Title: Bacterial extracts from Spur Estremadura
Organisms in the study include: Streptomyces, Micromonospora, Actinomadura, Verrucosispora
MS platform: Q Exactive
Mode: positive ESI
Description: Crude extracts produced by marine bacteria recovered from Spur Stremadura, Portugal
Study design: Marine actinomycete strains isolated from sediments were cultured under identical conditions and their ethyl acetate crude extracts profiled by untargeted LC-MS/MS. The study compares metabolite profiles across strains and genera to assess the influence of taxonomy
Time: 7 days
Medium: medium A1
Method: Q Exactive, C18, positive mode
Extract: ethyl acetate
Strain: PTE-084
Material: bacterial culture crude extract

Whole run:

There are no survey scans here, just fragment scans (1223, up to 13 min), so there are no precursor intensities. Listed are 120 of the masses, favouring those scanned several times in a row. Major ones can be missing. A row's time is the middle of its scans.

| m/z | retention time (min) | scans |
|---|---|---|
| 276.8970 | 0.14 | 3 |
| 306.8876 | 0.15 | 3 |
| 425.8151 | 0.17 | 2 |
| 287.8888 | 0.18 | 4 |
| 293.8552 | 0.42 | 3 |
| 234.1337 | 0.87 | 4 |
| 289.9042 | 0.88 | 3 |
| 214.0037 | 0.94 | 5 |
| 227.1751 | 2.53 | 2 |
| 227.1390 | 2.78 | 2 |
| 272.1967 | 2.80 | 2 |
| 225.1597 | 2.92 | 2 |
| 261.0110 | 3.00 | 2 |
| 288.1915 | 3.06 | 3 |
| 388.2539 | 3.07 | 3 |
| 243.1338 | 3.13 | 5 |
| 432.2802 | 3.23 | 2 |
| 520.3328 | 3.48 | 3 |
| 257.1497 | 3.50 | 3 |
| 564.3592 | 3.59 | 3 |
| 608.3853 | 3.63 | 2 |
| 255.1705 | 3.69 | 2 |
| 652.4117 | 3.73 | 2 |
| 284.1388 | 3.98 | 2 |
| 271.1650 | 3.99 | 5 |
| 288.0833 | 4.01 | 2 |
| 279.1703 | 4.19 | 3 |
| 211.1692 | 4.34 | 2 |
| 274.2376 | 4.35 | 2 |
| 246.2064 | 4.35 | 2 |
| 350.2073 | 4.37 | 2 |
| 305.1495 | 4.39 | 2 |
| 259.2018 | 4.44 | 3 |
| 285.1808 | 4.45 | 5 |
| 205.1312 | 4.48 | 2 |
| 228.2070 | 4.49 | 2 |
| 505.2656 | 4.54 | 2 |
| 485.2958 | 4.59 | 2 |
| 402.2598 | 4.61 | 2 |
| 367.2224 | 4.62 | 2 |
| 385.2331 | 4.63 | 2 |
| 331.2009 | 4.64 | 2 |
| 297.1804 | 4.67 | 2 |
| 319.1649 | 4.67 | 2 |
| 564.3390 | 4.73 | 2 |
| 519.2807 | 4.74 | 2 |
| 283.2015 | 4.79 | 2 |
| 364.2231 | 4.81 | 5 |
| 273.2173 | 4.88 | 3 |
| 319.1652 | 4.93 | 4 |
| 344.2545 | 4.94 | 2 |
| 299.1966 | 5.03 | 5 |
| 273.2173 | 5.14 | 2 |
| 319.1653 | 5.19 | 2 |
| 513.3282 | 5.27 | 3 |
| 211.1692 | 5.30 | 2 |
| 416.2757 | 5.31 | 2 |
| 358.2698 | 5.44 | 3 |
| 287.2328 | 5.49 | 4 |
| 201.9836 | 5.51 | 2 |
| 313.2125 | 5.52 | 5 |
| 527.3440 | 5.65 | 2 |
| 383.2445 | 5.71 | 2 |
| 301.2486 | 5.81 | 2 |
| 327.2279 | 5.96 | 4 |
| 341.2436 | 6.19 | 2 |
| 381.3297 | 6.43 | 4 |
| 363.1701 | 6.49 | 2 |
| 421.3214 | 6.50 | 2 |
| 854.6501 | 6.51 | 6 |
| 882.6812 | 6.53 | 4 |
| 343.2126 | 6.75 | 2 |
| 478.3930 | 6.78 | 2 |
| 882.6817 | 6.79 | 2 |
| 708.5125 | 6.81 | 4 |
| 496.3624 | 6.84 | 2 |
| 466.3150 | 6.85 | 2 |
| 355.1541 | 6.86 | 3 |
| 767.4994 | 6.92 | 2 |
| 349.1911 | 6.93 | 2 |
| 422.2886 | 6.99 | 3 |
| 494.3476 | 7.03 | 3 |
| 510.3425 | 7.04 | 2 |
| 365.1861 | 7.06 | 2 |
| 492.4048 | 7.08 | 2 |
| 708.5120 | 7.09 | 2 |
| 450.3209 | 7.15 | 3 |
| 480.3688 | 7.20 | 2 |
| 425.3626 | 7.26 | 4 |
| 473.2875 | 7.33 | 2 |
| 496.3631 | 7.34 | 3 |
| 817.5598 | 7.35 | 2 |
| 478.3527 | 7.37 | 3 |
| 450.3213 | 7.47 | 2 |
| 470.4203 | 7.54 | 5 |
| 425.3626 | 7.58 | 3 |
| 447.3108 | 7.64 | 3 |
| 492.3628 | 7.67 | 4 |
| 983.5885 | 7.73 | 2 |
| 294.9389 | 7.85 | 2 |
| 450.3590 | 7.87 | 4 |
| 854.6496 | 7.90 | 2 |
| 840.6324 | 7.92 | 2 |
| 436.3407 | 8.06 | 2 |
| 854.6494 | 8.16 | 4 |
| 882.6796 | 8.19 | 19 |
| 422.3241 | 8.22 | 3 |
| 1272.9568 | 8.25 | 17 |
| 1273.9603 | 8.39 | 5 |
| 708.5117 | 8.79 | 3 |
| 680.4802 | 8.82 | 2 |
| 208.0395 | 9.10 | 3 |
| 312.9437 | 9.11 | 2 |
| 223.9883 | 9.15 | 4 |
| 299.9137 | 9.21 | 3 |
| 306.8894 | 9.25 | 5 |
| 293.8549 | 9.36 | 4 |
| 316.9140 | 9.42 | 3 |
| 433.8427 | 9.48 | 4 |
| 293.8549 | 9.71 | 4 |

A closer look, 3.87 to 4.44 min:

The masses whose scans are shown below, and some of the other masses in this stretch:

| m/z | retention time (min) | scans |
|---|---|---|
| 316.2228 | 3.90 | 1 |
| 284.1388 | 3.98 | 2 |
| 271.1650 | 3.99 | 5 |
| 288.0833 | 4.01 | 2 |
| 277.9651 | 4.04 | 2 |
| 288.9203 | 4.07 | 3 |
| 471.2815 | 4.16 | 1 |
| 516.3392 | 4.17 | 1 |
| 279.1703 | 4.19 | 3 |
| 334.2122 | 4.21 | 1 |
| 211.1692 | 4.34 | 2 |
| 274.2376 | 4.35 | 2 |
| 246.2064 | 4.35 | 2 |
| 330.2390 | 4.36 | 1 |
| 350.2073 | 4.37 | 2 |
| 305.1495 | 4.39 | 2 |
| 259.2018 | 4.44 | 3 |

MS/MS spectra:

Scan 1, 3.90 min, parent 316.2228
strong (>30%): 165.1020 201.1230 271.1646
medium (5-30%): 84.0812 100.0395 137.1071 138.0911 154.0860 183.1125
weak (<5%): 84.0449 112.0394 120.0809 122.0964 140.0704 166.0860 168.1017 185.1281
Precursor loses C2H7N to 271.1646. Ranked ion formulas (unconfirmed): C15H30N3O4+ 0.81. The first would be C15H29N3O4 as [M+H]+. If C15H30N3O4+: assigned product ions: 271.1646 C13H23N2O4+, 201.1230 C9H17N2O3+, 165.1020 C9H13N2O+. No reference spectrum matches.

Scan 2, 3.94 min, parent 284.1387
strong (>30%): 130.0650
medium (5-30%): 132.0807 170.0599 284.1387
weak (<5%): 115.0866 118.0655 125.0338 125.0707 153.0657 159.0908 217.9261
Fragment formulas: 170.0599 C11H8NO+, 132.0807 C9H10N+, 130.0650 C9H8N+. cyclo(L-Trp-L-Pro), C16H17N3O2, [M+H]+, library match (level 2). SMILES O=C1NC(Cc2c[nH]c3ccccc23)C(=O)N2CCCC12. Compound class: Organic acids and derivatives > Carboxylic acids and derivatives.

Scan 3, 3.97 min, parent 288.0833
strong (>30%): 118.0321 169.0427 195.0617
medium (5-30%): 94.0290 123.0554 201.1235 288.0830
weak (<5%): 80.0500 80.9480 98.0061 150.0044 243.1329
Ranked ion formulas (unconfirmed): C11H18N3O2S2+ 0.65. The first would be C11H17N3O2S2 as [M+H]+. If C11H18N3O2S2+: peaks explained: 195.0617 C6H15N2OS2+, 169.0427 C7H9N2OS+, 118.0321 C4H8NOS+. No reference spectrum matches.

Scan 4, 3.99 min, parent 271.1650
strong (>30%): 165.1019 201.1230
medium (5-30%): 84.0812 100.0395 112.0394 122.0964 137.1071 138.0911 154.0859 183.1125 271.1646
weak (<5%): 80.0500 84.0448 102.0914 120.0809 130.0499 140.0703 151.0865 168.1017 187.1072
Fragments: 201.1230 C9H17N2O3+, 165.1019 C9H13N2O+, 154.0859 C8H12NO2+, 138.0911 C8H12NO+, 100.0395 C4H6NO2+, 84.0812 C5H10N+. Likely formula C13H22N2O4 ([M+H]+, ion C13H23N2O4+). Confidence 0.86.

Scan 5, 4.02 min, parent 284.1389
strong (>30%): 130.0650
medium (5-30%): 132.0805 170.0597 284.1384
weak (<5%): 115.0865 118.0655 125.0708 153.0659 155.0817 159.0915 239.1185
Fragment formulas: 170.0597 C11H8NO+, 132.0805 C9H10N+, 130.0650 C9H8N+. Level 2: cyclo(L-Trp-L-Pro) | C16H17N3O2 | [M+H]+ | O=C1NC(Cc2c[nH]c3ccccc23)C(=O)N2CCCC12. Belongs to Organic acids and derivatives / Carboxylic acids and derivatives.

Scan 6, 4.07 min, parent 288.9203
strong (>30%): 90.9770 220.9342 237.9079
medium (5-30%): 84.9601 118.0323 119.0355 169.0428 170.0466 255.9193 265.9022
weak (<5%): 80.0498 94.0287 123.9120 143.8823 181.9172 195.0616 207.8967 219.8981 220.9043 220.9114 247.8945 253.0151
Reads as inorganic or metal-containing ion. Confidence 0.80.

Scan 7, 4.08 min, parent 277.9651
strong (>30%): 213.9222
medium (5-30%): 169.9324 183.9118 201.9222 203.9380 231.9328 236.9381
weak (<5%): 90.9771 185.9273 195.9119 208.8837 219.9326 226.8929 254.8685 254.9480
Reads as inorganic or metal-containing ion. Confidence 0.80.

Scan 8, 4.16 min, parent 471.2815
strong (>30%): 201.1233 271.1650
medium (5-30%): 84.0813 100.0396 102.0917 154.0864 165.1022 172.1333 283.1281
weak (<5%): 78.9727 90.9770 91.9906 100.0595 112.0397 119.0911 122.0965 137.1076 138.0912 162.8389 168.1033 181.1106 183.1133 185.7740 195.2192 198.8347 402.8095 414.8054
Fragments: 271.1650 C13H23N2O4+, 201.1233 C9H17N2O3+, 172.1333 C9H18NO2+, 84.0813 C5H10N+. Best ion formula, uncertain: C22H39N4O7+. Confidence 0.67.

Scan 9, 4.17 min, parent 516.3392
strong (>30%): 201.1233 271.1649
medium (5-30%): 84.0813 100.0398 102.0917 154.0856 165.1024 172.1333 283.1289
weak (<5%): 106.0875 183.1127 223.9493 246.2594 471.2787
Peaks explained: 271.1649 C13H23N2O4+, 201.1233 C9H17N2O3+, 102.0917 C5H12NO+. Likely formula C24H45N5O7 ([M+H]+, ion C24H46N5O7+). Confidence 0.90. Class: Fatty Acyls.
Chance of each structure for C24H45N5O7 [M+H]+: CCCC(=O)N(O)CCCCCNC(=O)CCC(=O)N(O)CCCCCNC(=O)CCC(=O)NCC (in silico) 0.15; other 0.85

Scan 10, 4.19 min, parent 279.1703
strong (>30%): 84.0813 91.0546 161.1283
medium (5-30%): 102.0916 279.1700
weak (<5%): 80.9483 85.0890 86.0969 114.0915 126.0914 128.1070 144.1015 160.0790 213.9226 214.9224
Assigned ions: 161.1283 C7H17N2O2+, 91.0546 C7H7+, 84.0813 C5H10N+. Likely N-(5-acetamidopentyl)-N-hydroxy-2-phenylacetamide, CC(=O)NCCCCCN(O)C(=O)Cc1ccccc1 (C15H22N2O3, [M+H]+). Confidence 0.74. Class: Benzene and substituted derivatives.
Chance of each structure for C15H22N2O3 [M+H]+: N-(5-acetamidopentyl)-N-hydroxy-2-phenylacetamide, CC(=O)NCCCCCN(O)C(=O)Cc1ccccc1 0.74; other 0.26

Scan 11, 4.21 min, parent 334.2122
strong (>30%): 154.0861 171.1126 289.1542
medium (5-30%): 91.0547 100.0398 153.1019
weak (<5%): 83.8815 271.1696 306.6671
Assigned ions: 289.1542 C16H21N2O3+, 171.1126 C8H15N2O2+. Formula C18H27N3O3 ([M+H]+), rings plus double bonds: 7. No structure assigned.

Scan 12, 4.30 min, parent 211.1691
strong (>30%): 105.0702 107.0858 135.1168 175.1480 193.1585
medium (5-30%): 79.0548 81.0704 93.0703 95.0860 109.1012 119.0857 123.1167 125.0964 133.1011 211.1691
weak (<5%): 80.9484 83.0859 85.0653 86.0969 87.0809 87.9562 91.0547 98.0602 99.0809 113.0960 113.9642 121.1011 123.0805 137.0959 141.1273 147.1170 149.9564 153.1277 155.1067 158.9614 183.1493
Assigned product ions: 193.1585 C13H21O+, 175.1480 C13H19+, 107.0858 C8H11+, 105.0702 C8H9+. Composition C13H23O2+; not identified further. Confidence 1.00.

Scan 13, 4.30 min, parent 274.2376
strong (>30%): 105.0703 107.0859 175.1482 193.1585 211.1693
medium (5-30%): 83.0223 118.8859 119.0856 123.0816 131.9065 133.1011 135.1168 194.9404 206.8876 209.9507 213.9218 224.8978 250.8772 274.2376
Fragments: 211.1693 C13H23O2+, 193.1585 C13H21O+, 175.1482 C13H19+. Likely formula C15H28O3 ([M+NH4]+, ion C15H32NO3+). Confidence 0.73.

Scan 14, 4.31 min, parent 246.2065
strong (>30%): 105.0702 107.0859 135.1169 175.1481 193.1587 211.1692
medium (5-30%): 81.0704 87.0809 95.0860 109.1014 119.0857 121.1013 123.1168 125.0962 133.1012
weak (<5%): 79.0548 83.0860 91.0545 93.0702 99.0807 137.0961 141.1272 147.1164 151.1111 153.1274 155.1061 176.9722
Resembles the [M+NH4]+ spectrum of a known compound (CC(C)(O)C1CC=C(CCO)C(O)C1, m/z 218.1751); the precursor differs by +C2H4. Ion C13H28NO3+, neutral C13H24O3. The scaffold is a hypothesis.

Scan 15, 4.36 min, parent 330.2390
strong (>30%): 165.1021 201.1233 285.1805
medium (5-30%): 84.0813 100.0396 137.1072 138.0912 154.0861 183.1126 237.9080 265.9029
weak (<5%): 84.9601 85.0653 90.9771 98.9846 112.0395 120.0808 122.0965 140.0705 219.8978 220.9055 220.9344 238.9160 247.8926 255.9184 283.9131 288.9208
Fragment formulas: 285.1805 C14H25N2O4+, 201.1233 C9H17N2O3+, 165.1021 C9H13N2O+, 154.0861 C8H12NO2+, 100.0396 C4H6NO2+, 84.0813 C5H10N+. Best ion formula, uncertain: C16H32N3O4+. Confidence 0.51.

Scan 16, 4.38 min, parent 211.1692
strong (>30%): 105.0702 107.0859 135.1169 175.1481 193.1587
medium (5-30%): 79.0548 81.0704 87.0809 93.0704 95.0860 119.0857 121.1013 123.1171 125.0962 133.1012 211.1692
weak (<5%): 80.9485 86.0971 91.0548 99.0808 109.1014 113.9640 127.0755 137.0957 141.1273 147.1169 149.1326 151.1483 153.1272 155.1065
Appears at about the same time as scan 14, and together they fit one molecule, C13H24O3, as [M+NH4]+ there and [M+H-H2O]+ here. The ion is then C13H23O2+.

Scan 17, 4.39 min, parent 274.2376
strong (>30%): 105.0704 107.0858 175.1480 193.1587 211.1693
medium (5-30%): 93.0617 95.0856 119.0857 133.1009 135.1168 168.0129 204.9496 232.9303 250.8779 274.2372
Fragment formulas: 211.1693 C13H23O2+, 193.1587 C13H21O+, 175.1480 C13H19+. Likely formula C15H28O3 ([M+NH4]+, ion C15H32NO3+). Confidence 0.74.

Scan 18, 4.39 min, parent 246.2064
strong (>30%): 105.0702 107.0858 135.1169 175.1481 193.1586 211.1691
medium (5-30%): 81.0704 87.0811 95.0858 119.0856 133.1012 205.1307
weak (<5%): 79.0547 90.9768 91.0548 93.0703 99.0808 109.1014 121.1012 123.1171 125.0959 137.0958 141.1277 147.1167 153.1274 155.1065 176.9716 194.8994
Assigned ions: 211.1691 C13H23O2+, 193.1586 C13H21O+, 175.1481 C13H19+, 107.0858 C8H11+. Likely formula C13H24O3 ([M+NH4]+, ion C13H28NO3+). Confidence 0.98.

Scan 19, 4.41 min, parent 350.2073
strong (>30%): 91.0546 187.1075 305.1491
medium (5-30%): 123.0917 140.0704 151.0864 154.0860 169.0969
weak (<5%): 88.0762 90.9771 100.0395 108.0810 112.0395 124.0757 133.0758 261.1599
Precursor loses C2H7N to 305.1491. Fragments: 305.1491 C16H21N2O4+, 187.1075 C8H15N2O3+, 91.0546 C7H7+. Best ion formula, uncertain: C18H28N3O4+. Confidence 0.64.

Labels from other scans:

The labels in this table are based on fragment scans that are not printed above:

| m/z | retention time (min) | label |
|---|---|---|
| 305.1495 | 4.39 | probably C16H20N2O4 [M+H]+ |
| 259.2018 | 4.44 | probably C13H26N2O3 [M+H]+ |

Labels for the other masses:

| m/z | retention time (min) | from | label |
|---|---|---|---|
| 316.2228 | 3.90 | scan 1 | unknown |
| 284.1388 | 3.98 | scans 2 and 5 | putatively cyclo(L-Trp-L-Pro), C16H17N3O2 [M+H]+ |
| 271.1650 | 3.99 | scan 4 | probably C13H22N2O4 [M+H]+ |
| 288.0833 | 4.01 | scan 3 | unknown |
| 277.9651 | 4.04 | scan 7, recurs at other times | probably an inorganic or metal-containing ion (perhaps background, or a peak's tail) |
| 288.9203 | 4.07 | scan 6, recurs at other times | probably an inorganic or metal-containing ion (perhaps background, or a peak's tail) |
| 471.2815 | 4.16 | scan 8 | tentatively C22H39N4O7+ |
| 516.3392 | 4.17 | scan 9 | probably C24H45N5O7 [M+H]+ |
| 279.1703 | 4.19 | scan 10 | likely N-(5-acetamidopentyl)-N-hydroxy-2-phenylacetamide, C15H22N2O3 [M+H]+ |
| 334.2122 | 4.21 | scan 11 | probably C18H27N3O3 [M+H]+ |
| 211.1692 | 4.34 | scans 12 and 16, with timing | probably [M+H-H2O]+ of the molecule that gives 246.2064 (C13H24O3) |
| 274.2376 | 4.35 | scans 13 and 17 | probably C15H28O3 [M+NH4]+ |
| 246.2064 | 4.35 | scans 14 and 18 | probably C13H24O3 [M+NH4]+ |
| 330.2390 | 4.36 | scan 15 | tentatively C16H32N3O4+ |
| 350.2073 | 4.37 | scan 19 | tentatively C18H28N3O4+ |

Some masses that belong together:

- At 4.35 min, 2 masses probably come from one molecule, C13H24O3: 246.2064 [M+NH4]+ and 211.1692 [M+H-H2O]+.